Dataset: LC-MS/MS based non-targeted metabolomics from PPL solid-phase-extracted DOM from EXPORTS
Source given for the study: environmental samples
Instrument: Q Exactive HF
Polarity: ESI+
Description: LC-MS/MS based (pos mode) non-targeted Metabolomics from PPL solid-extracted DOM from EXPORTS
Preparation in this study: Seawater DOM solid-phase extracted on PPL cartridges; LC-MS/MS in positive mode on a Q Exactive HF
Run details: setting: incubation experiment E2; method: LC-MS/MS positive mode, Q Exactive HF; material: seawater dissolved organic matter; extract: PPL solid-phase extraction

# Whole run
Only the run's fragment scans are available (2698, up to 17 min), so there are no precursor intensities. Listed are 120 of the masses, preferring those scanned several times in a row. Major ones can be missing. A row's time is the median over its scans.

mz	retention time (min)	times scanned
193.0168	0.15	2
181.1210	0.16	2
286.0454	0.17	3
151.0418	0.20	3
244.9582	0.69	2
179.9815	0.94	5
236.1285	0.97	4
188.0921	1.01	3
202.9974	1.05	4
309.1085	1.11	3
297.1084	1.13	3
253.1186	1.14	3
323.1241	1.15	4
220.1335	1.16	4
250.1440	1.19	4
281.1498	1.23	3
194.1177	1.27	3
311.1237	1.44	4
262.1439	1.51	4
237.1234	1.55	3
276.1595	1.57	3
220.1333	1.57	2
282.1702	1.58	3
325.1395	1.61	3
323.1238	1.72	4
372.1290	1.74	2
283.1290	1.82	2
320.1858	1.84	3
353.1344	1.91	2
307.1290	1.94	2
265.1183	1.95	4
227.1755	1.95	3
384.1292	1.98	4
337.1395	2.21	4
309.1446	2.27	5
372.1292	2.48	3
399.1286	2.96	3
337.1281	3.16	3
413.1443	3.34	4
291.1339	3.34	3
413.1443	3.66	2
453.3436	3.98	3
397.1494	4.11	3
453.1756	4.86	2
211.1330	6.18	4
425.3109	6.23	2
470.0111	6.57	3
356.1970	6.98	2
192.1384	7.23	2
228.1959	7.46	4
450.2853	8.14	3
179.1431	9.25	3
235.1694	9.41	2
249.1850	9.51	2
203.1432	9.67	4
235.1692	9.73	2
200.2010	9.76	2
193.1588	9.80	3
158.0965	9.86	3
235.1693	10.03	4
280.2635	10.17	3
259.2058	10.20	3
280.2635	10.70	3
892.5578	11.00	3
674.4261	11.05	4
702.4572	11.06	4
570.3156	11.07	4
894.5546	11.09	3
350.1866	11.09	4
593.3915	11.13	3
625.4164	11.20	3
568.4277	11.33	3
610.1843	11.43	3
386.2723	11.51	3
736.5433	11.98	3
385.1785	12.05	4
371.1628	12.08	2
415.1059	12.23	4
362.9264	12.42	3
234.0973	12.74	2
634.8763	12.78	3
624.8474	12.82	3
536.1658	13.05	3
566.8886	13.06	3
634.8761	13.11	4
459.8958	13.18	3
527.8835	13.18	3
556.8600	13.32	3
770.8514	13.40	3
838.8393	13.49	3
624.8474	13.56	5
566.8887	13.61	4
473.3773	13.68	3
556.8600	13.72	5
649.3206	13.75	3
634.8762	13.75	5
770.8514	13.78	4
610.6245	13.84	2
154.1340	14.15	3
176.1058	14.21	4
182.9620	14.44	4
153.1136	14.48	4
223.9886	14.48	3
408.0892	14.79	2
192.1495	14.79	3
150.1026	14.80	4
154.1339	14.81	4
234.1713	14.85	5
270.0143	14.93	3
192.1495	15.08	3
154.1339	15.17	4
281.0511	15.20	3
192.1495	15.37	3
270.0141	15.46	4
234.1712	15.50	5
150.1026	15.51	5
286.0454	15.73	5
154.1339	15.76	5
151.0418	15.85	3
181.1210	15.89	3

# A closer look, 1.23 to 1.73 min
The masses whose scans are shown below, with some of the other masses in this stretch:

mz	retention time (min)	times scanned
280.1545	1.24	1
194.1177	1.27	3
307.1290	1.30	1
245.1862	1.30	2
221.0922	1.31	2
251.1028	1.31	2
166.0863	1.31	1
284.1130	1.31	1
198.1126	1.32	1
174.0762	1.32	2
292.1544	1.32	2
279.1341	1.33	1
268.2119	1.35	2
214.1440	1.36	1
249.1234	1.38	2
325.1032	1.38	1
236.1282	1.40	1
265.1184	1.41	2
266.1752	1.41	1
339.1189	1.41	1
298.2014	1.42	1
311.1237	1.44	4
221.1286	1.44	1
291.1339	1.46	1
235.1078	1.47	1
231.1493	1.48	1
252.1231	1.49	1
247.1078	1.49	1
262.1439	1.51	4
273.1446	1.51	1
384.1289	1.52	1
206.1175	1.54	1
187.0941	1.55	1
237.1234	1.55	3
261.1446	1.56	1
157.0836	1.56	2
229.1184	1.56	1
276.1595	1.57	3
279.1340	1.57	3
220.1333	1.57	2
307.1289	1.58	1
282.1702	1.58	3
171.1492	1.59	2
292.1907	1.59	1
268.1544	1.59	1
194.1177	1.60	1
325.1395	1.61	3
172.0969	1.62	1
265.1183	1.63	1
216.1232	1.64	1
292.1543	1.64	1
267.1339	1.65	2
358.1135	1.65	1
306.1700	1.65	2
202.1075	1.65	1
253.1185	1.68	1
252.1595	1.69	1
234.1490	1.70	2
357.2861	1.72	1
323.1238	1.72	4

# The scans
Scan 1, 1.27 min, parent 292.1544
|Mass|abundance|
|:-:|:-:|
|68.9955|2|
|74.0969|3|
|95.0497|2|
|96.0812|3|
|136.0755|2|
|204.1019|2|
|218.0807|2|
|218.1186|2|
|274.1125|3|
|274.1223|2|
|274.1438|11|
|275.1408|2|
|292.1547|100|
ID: C16H22NO4+; most likely C16H21NO4 as [M+H]+. No structure assigned.
Assigned peaks: 74.0969 C4H12N+ | 95.0497 C6H7O+ | 96.0812 C6H10N+ | 136.0755 C8H10NO+ | 204.1019 C12H14NO2+ | 218.1186 C13H16NO2+ | 274.1438 C16H20NO3+ | 292.1547 C16H22NO4+ (precursor)

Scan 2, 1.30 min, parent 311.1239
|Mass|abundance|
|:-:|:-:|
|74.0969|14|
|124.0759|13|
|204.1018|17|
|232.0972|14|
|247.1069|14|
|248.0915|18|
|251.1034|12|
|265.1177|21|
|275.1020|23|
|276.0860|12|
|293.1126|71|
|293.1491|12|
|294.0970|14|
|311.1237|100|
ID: Composition C14H19N2O6+; not identified further.

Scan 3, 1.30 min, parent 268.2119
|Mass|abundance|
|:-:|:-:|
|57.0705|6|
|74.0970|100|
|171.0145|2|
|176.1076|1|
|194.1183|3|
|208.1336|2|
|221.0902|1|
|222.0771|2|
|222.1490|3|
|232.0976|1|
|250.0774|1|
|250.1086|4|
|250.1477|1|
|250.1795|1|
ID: Best ion formula, uncertain: C12H30NO5+. This spectrum alone may not be enough to confirm it.
Assigned peaks: 57.0705 C4H9+

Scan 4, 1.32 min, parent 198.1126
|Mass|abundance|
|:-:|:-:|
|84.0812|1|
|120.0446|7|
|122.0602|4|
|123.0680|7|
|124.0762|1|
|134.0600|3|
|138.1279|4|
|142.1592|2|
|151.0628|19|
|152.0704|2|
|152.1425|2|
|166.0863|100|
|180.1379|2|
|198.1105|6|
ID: C10H16NO3+; most likely C10H15NO3 as [M+H]+. No structure assigned.
Assigned peaks: 120.0446 C7H6NO+ | 151.0628 C8H9NO2+• | 166.0863 C9H12NO2+

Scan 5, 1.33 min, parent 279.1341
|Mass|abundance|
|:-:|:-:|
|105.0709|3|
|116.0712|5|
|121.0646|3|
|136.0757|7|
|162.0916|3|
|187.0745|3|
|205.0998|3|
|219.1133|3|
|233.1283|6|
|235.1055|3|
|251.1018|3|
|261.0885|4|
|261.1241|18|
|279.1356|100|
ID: Best ion formula, uncertain: C14H19N2O4+.
Assigned peaks: 105.0709 C8H9+ | 116.0712 C5H10NO2+ | 121.0646 C8H9O+ | 136.0757 C8H10NO+ | 162.0916 C10H12NO+ | 219.1133 C12H15N2O2+ | 233.1283 C13H17N2O2+ | 261.1241 C14H17N2O3+ | 279.1356 C14H19N2O4+ (precursor)

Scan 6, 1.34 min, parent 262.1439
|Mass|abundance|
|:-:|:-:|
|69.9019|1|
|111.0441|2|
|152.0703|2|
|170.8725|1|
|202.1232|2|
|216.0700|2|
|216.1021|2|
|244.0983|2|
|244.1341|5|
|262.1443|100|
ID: C15H20NO3+; most likely C15H19NO3 as [M+H]+. No structure assigned.
Chance of each structure for C15H19NO3 [M+H]+: CCN(CC)c1ccc2c(C)c(CO)c(=O)oc2c1: 0.27 | CC(=O)c1ccc(N2C3CCC2CC(O)C3)cc1O: 0.05 | something else: 0.68
Assigned peaks: 111.0441 C6H7O2+ | 152.0703 C8H10NO2+ | 202.1232 C13H16NO+ | 216.1021 C13H14NO2+ | 244.1341 C15H18NO2+ | 262.1443 C15H20NO3+ (precursor)

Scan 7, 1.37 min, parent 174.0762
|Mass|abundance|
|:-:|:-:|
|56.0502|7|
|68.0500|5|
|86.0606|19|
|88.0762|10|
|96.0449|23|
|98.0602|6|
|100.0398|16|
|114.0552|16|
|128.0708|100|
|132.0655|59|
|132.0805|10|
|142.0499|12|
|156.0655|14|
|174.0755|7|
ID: C7H12NO4+; most likely C7H11NO4 as [M+H]+. No structure assigned.
Assigned peaks: 56.0502 C3H6N+ | 68.0500 C4H6N+ | 86.0606 C4H8NO+ | 88.0762 C4H10NO+ | 96.0449 C5H6NO+ | 98.0602 C5H8NO+ | 100.0398 C4H6NO2+ | 114.0552 C5H8NO2+ | 128.0708 C6H10NO2+ | 132.0655 C5H10NO3+ | 142.0499 C6H8NO3+ | 156.0655 C7H10NO3+ | 174.0755 C7H12NO4+ (precursor)

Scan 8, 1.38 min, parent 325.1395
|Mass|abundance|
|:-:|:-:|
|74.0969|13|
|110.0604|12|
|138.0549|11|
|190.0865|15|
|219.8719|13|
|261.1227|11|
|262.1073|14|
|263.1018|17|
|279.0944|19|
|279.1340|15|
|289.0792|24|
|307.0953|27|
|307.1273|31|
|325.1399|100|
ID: Composition C15H21N2O6+; not identified further. This scan alone may not settle the call.

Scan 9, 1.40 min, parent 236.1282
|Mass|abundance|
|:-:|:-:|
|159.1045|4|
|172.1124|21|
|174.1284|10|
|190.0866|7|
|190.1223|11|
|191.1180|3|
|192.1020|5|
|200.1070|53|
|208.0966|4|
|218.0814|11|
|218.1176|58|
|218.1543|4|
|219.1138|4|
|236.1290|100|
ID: C13H18NO3+; most likely C13H17NO3 as [M+H]+. No structure assigned.
Chance of each structure for C13H17NO3 [M+H]+: Virosine B, O=C1C=C2CC3C(O)CC2(O1)C1CCCCN31: 0.08 | O=C1C=C2CC(O)C3CC2(O1)C1CCCCN31: 0.04 | something else: 0.88
Assigned peaks: 172.1124 C12H14N+ | 174.1284 C12H16N+ | 190.0866 C11H12NO2+ | 190.1223 C12H16NO+ | 192.1020 C11H14NO2+ | 200.1070 C13H14NO+ | 208.0966 C11H14NO3+ | 218.1176 C13H16NO2+ | 236.1290 C13H18NO3+ (precursor)

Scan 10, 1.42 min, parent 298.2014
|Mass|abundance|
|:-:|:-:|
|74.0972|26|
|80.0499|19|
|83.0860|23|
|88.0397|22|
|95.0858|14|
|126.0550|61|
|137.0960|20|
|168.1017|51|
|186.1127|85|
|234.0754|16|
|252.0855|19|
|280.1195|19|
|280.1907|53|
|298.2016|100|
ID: Composition C16H28NO4+; not identified further.
Assigned peaks: 74.0972 C4H12N+ | 80.0499 C5H6N+ | 83.0860 C6H11+ | 88.0397 C3H6NO2+ | 95.0858 C7H11+ | 126.0550 C6H8NO2+ | 137.0960 C9H13O+ | 168.1017 C9H14NO2+ | 186.1127 C9H16NO3+ | 280.1907 C16H26NO3+ | 298.2016 C16H28NO4+ (precursor)

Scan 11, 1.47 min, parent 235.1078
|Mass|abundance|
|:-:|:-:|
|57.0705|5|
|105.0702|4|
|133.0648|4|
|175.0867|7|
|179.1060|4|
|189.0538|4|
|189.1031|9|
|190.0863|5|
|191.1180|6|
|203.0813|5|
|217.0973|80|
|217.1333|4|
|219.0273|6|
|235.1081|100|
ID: Composition C12H15N2O3+; not identified further.
Assigned peaks: 57.0705 C4H9+ | 105.0702 C8H9+ | 133.0648 C9H9O+ | 175.0867 C10H11N2O+ | 189.1031 C11H13N2O+ | 190.0863 C11H12NO2+ | 191.1180 C11H15N2O+ | 203.0813 C11H11N2O2+ | 217.0973 C12H13N2O2+ | 235.1081 C12H15N2O3+ (precursor)

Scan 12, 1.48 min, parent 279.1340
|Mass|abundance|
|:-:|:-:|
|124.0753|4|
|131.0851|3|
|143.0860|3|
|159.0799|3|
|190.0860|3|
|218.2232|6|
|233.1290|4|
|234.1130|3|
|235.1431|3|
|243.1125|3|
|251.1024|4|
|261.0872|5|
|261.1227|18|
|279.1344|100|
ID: Best ion formula, uncertain: C14H19N2O4+. This scan alone may not settle the call.

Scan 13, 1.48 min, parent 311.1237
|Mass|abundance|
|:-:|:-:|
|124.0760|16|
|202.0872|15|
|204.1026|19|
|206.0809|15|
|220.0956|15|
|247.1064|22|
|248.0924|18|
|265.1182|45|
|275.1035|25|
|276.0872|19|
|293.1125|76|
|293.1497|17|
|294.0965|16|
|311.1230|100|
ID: C14H19N2O6+; most likely C14H18N2O6 as [M+H]+. No structure assigned.
Assigned peaks: 124.0760 C7H10NO+ | 202.0872 C12H12NO2+ | 204.1026 C12H14NO2+ | 206.0809 C11H12NO3+ | 248.0924 C13H14NO4+ | 265.1182 C13H17N2O4+ | 275.1035 C14H15N2O4+ | 276.0872 C14H14NO5+ | 311.1230 C14H19N2O6+ (precursor)

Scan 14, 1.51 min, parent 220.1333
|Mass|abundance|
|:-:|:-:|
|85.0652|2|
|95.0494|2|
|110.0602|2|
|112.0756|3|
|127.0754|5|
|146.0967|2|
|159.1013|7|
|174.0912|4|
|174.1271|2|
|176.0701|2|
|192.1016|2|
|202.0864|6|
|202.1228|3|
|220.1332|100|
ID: Best ion formula, uncertain: C13H18NO2+.
Assigned peaks: 85.0652 C5H9O+ | 95.0494 C6H7O+ | 110.0602 C6H8NO+ | 112.0756 C6H10NO+ | 127.0754 C7H11O2+ | 146.0967 C10H12N+ | 174.0912 C11H12NO+ | 192.1016 C11H14NO2+ | 202.1228 C13H16NO+ | 220.1332 C13H18NO2+ (precursor)

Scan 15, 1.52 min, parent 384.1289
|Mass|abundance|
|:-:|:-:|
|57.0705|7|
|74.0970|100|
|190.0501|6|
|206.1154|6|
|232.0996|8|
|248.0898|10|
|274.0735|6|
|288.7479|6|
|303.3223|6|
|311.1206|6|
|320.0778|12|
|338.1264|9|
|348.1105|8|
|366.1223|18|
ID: Best ion formula, uncertain: C17H22NO9+. This scan alone may not settle the call.
Assigned peaks: 57.0705 C4H9+ | 74.0970 C4H12N+ | 190.0501 C10H8NO3+ | 320.0778 C15H14NO7+

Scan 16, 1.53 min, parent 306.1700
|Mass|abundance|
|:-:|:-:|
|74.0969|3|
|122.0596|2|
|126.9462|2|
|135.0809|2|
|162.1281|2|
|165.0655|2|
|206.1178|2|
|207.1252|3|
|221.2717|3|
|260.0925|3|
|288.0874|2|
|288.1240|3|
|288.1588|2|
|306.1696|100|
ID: Best ion formula, uncertain: C17H24NO4+. This scan alone may not settle the call.

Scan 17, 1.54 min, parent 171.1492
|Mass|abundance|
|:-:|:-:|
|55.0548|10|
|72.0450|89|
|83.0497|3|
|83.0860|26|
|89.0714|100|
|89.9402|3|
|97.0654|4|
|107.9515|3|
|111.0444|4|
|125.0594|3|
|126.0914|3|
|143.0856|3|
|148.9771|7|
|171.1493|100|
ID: C9H19N2O+; most likely C9H18N2O as [M+H]+. No structure assigned.
Chance of each structure for C9H18N2O [M+H]+: 3-Cyclohexyl-1,1-dimethylurea, CN(C)C(=O)NC1CCCCC1: 0.14 | something else: 0.86
Assigned peaks: 55.0548 C4H7+ | 72.0450 C3H6NO+ | 83.0860 C6H11+ | 89.0714 C3H9N2O+ | 171.1493 C9H19N2O+ (precursor)

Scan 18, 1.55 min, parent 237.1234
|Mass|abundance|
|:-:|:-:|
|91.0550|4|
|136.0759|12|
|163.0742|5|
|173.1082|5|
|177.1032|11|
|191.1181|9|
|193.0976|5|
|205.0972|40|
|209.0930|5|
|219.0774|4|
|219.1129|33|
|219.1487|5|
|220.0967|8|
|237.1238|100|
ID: Composition C12H17N2O3+; not identified further.
Assigned peaks: 91.0550 C7H7+ | 136.0759 C8H10NO+ | 173.1082 C11H13N2+ | 177.1032 C10H13N2O+ | 191.1181 C11H15N2O+ | 193.0976 C10H13N2O2+ | 205.0972 C11H13N2O2+ | 209.0930 C10H13N2O3+ | 219.1129 C12H15N2O2+ | 220.0967 C12H14NO3+ | 237.1238 C12H17N2O3+ (precursor)

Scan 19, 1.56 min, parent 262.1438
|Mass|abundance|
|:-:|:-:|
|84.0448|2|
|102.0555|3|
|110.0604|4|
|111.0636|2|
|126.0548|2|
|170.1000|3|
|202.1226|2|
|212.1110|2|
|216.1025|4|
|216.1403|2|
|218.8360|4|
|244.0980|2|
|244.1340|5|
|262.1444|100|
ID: C15H20NO3+; most likely C15H19NO3 as [M+H]+. No structure assigned.
Assigned peaks: 84.0448 C4H6NO+ | 102.0555 C4H8NO2+ | 110.0604 C6H8NO+ | 126.0548 C6H8NO2+ | 202.1226 C13H16NO+ | 216.1025 C13H14NO2+ | 244.1340 C15H18NO2+ | 262.1444 C15H20NO3+ (precursor)

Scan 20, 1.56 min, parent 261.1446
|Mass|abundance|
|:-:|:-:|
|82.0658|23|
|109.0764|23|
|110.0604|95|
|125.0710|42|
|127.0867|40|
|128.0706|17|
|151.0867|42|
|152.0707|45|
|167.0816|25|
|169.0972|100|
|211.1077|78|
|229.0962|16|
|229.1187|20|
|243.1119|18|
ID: C11H21N2O5+; most likely C11H20N2O5 as [M+H]+. No structure assigned. Likely class: Organooxygen compounds.
Assigned peaks: 82.0658 C5H8N+ | 109.0764 C6H9N2+ | 110.0604 C6H8NO+ | 125.0710 C6H9N2O+ | 127.0867 C6H11N2O+ | 128.0706 C6H10NO2+ | 151.0867 C8H11N2O+ | 152.0707 C8H10NO2+ | 167.0816 C8H11N2O2+ | 169.0972 C8H13N2O2+ | 211.1077 C10H15N2O3+ | 229.1187 C10H17N2O4+ | 243.1119 C11H17NO5+•

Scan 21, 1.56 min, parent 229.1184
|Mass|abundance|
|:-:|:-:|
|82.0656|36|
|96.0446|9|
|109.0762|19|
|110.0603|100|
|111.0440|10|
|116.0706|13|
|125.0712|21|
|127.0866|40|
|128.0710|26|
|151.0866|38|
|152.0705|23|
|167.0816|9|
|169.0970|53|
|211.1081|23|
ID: Composition C10H17N2O4+; not identified further.
Chance of each structure for C10H18N2O5 [M+H-H2O]+: CC(=O)NC1C(O)OC(C)C(O)C1NC(C)=O: 0.05 | 2,4-diacetamido-2,4,6-trideoxy-altrose, CC(=O)NC1C(C)OC(O)C(NC(C)=O)C1O: 0.05 | something else: 0.90
Assigned peaks: 82.0656 C5H8N+ | 96.0446 C5H6NO+ | 109.0762 C6H9N2+ | 110.0603 C6H8NO+ | 111.0440 C6H7O2+ | 116.0706 C5H10NO2+ | 125.0712 C6H9N2O+ | 127.0866 C6H11N2O+ | 128.0710 C6H10NO2+ | 151.0866 C8H11N2O+ | 152.0705 C8H10NO2+ | 167.0816 C8H11N2O2+ | 169.0970 C8H13N2O2+ | 211.1081 C10H15N2O3+

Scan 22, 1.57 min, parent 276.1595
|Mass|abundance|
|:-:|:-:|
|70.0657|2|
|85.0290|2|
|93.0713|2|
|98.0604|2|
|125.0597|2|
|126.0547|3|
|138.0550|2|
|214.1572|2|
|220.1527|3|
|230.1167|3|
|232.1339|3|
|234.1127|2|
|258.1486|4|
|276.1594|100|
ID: Composition C16H22NO3+; not identified further.
Assigned peaks: 70.0657 C4H8N+ | 85.0290 C4H5O2+ | 98.0604 C5H8NO+ | 125.0597 C7H9O2+ | 126.0547 C6H8NO2+ | 138.0550 C7H8NO2+ | 232.1339 C14H18NO2+ | 234.1127 C13H16NO3+ | 276.1594 C16H22NO3+ (precursor)

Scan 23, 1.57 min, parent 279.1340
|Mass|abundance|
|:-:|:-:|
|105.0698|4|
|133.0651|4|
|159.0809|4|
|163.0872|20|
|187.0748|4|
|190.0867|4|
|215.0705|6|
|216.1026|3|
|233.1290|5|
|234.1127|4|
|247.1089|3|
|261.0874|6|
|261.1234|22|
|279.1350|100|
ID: C14H19N2O4+; most likely C14H18N2O4 as [M+H]+. No structure assigned.
Assigned peaks: 105.0698 C8H9+ | 133.0651 C9H9O+ | 159.0809 C11H11O+ | 163.0872 C9H11N2O+ | 190.0867 C11H12NO2+ | 215.0705 C13H11O3+ | 216.1026 C13H14NO2+ | 233.1290 C13H17N2O2+ | 234.1127 C13H16NO3+ | 247.1089 C13H15N2O3+ | 261.1234 C14H17N2O3+ | 279.1350 C14H19N2O4+ (precursor)

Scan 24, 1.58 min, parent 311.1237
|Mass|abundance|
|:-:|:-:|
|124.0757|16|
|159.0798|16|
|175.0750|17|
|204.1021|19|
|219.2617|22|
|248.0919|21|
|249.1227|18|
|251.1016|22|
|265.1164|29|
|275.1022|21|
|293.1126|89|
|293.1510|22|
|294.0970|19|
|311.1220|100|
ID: Losses from the precursor: NH3 to 294.0970. By mass alone: 124.0757 C7H10NO+.

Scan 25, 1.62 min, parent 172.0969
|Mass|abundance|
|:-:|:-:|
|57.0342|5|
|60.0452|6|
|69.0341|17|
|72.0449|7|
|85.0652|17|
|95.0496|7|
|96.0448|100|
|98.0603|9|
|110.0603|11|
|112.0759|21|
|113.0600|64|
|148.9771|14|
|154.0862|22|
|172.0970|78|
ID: Composition C8H14NO3+; not identified further.
Assigned peaks: 57.0342 C3H5O+ | 60.0452 C2H6NO+ | 69.0341 C4H5O+ | 72.0449 C3H6NO+ | 85.0652 C5H9O+ | 95.0496 C6H7O+ | 96.0448 C5H6NO+ | 98.0603 C5H8NO+ | 110.0603 C6H8NO+ | 112.0759 C6H10NO+ | 113.0600 C6H9O2+ | 154.0862 C8H12NO2+ | 172.0970 C8H14NO3+ (precursor)

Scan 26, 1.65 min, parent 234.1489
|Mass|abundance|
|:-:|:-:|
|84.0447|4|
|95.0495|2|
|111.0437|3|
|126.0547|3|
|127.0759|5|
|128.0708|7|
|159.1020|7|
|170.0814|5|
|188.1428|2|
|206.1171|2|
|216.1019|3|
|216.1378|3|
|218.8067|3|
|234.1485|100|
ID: Composition C14H20NO2+; not identified further.
Assigned peaks: 84.0447 C4H6NO+ | 95.0495 C6H7O+ | 111.0437 C6H7O2+ | 126.0547 C6H8NO2+ | 127.0759 C7H11O2+ | 128.0708 C6H10NO2+ | 234.1485 C14H20NO2+ (precursor)

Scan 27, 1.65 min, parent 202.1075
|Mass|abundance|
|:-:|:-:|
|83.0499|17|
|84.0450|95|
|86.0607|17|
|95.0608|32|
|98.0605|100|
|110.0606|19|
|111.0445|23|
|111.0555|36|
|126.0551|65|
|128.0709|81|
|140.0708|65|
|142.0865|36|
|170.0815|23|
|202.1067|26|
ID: Composition C9H16NO4+; not identified further.
Assigned peaks: 83.0499 C5H7O+ | 84.0450 C4H6NO+ | 86.0607 C4H8NO+ | 98.0605 C5H8NO+ | 110.0606 C6H8NO+ | 111.0445 C6H7O2+ | 126.0551 C6H8NO2+ | 128.0709 C6H10NO2+ | 140.0708 C7H10NO2+ | 142.0865 C7H12NO2+ | 170.0815 C8H12NO3+ | 202.1067 C9H16NO4+ (precursor)

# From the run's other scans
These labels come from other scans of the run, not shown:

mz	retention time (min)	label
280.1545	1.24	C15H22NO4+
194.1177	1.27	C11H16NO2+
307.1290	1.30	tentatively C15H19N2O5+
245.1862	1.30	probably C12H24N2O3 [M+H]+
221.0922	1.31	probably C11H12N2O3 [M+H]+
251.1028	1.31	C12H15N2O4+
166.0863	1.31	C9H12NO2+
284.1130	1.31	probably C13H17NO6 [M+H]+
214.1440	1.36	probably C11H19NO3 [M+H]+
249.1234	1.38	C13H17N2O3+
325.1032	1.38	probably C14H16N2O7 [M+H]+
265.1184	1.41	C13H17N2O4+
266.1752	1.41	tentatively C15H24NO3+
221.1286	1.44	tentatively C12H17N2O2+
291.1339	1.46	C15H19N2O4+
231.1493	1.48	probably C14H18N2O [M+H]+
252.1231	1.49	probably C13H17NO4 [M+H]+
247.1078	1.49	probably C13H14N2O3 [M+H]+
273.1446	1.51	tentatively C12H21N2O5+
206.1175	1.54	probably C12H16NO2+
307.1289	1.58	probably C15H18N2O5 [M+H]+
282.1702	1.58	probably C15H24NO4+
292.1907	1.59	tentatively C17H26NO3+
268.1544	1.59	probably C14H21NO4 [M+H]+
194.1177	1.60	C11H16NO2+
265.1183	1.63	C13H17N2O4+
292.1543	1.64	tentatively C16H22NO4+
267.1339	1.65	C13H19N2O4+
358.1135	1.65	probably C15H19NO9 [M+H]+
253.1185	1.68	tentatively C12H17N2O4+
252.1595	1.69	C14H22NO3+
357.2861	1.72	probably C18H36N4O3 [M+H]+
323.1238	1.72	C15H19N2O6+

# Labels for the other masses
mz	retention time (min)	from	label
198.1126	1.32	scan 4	probably C10H15NO3 [M+H]+
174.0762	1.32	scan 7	probably C7H11NO4 [M+H]+
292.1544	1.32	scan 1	probably C16H21NO4 [M+H]+
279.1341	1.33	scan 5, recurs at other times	tentatively C14H19N2O4+ (perhaps background, or a peak's tail)
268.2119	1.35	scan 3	tentatively C12H30NO5+
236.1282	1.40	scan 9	probably C13H17NO3 [M+H]+
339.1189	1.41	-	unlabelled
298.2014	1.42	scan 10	C16H28NO4+
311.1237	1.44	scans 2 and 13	probably C14H18N2O6 [M+H]+
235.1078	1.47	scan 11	C12H15N2O3+
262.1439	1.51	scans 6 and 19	probably C15H19NO3 [M+H]+
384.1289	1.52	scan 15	tentatively C17H22NO9+
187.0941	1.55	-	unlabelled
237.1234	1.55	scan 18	C12H17N2O3+
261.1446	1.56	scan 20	probably C11H20N2O5 [M+H]+
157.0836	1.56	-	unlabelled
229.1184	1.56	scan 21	C10H17N2O4+
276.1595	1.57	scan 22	C16H22NO3+
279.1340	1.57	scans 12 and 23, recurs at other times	probably C14H18N2O4 [M+H]+ (perhaps background, or a peak's tail)
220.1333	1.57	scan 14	tentatively C13H18NO2+
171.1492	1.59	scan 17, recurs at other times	probably C9H18N2O [M+H]+ (perhaps background, or a peak's tail)
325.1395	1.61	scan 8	probably C15H21N2O6+
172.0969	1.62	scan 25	C8H14NO3+
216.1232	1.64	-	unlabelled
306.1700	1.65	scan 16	tentatively C17H24NO4+
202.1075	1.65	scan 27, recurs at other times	C9H16NO4+ (perhaps background, or a peak's tail)
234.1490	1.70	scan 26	C14H20NO2+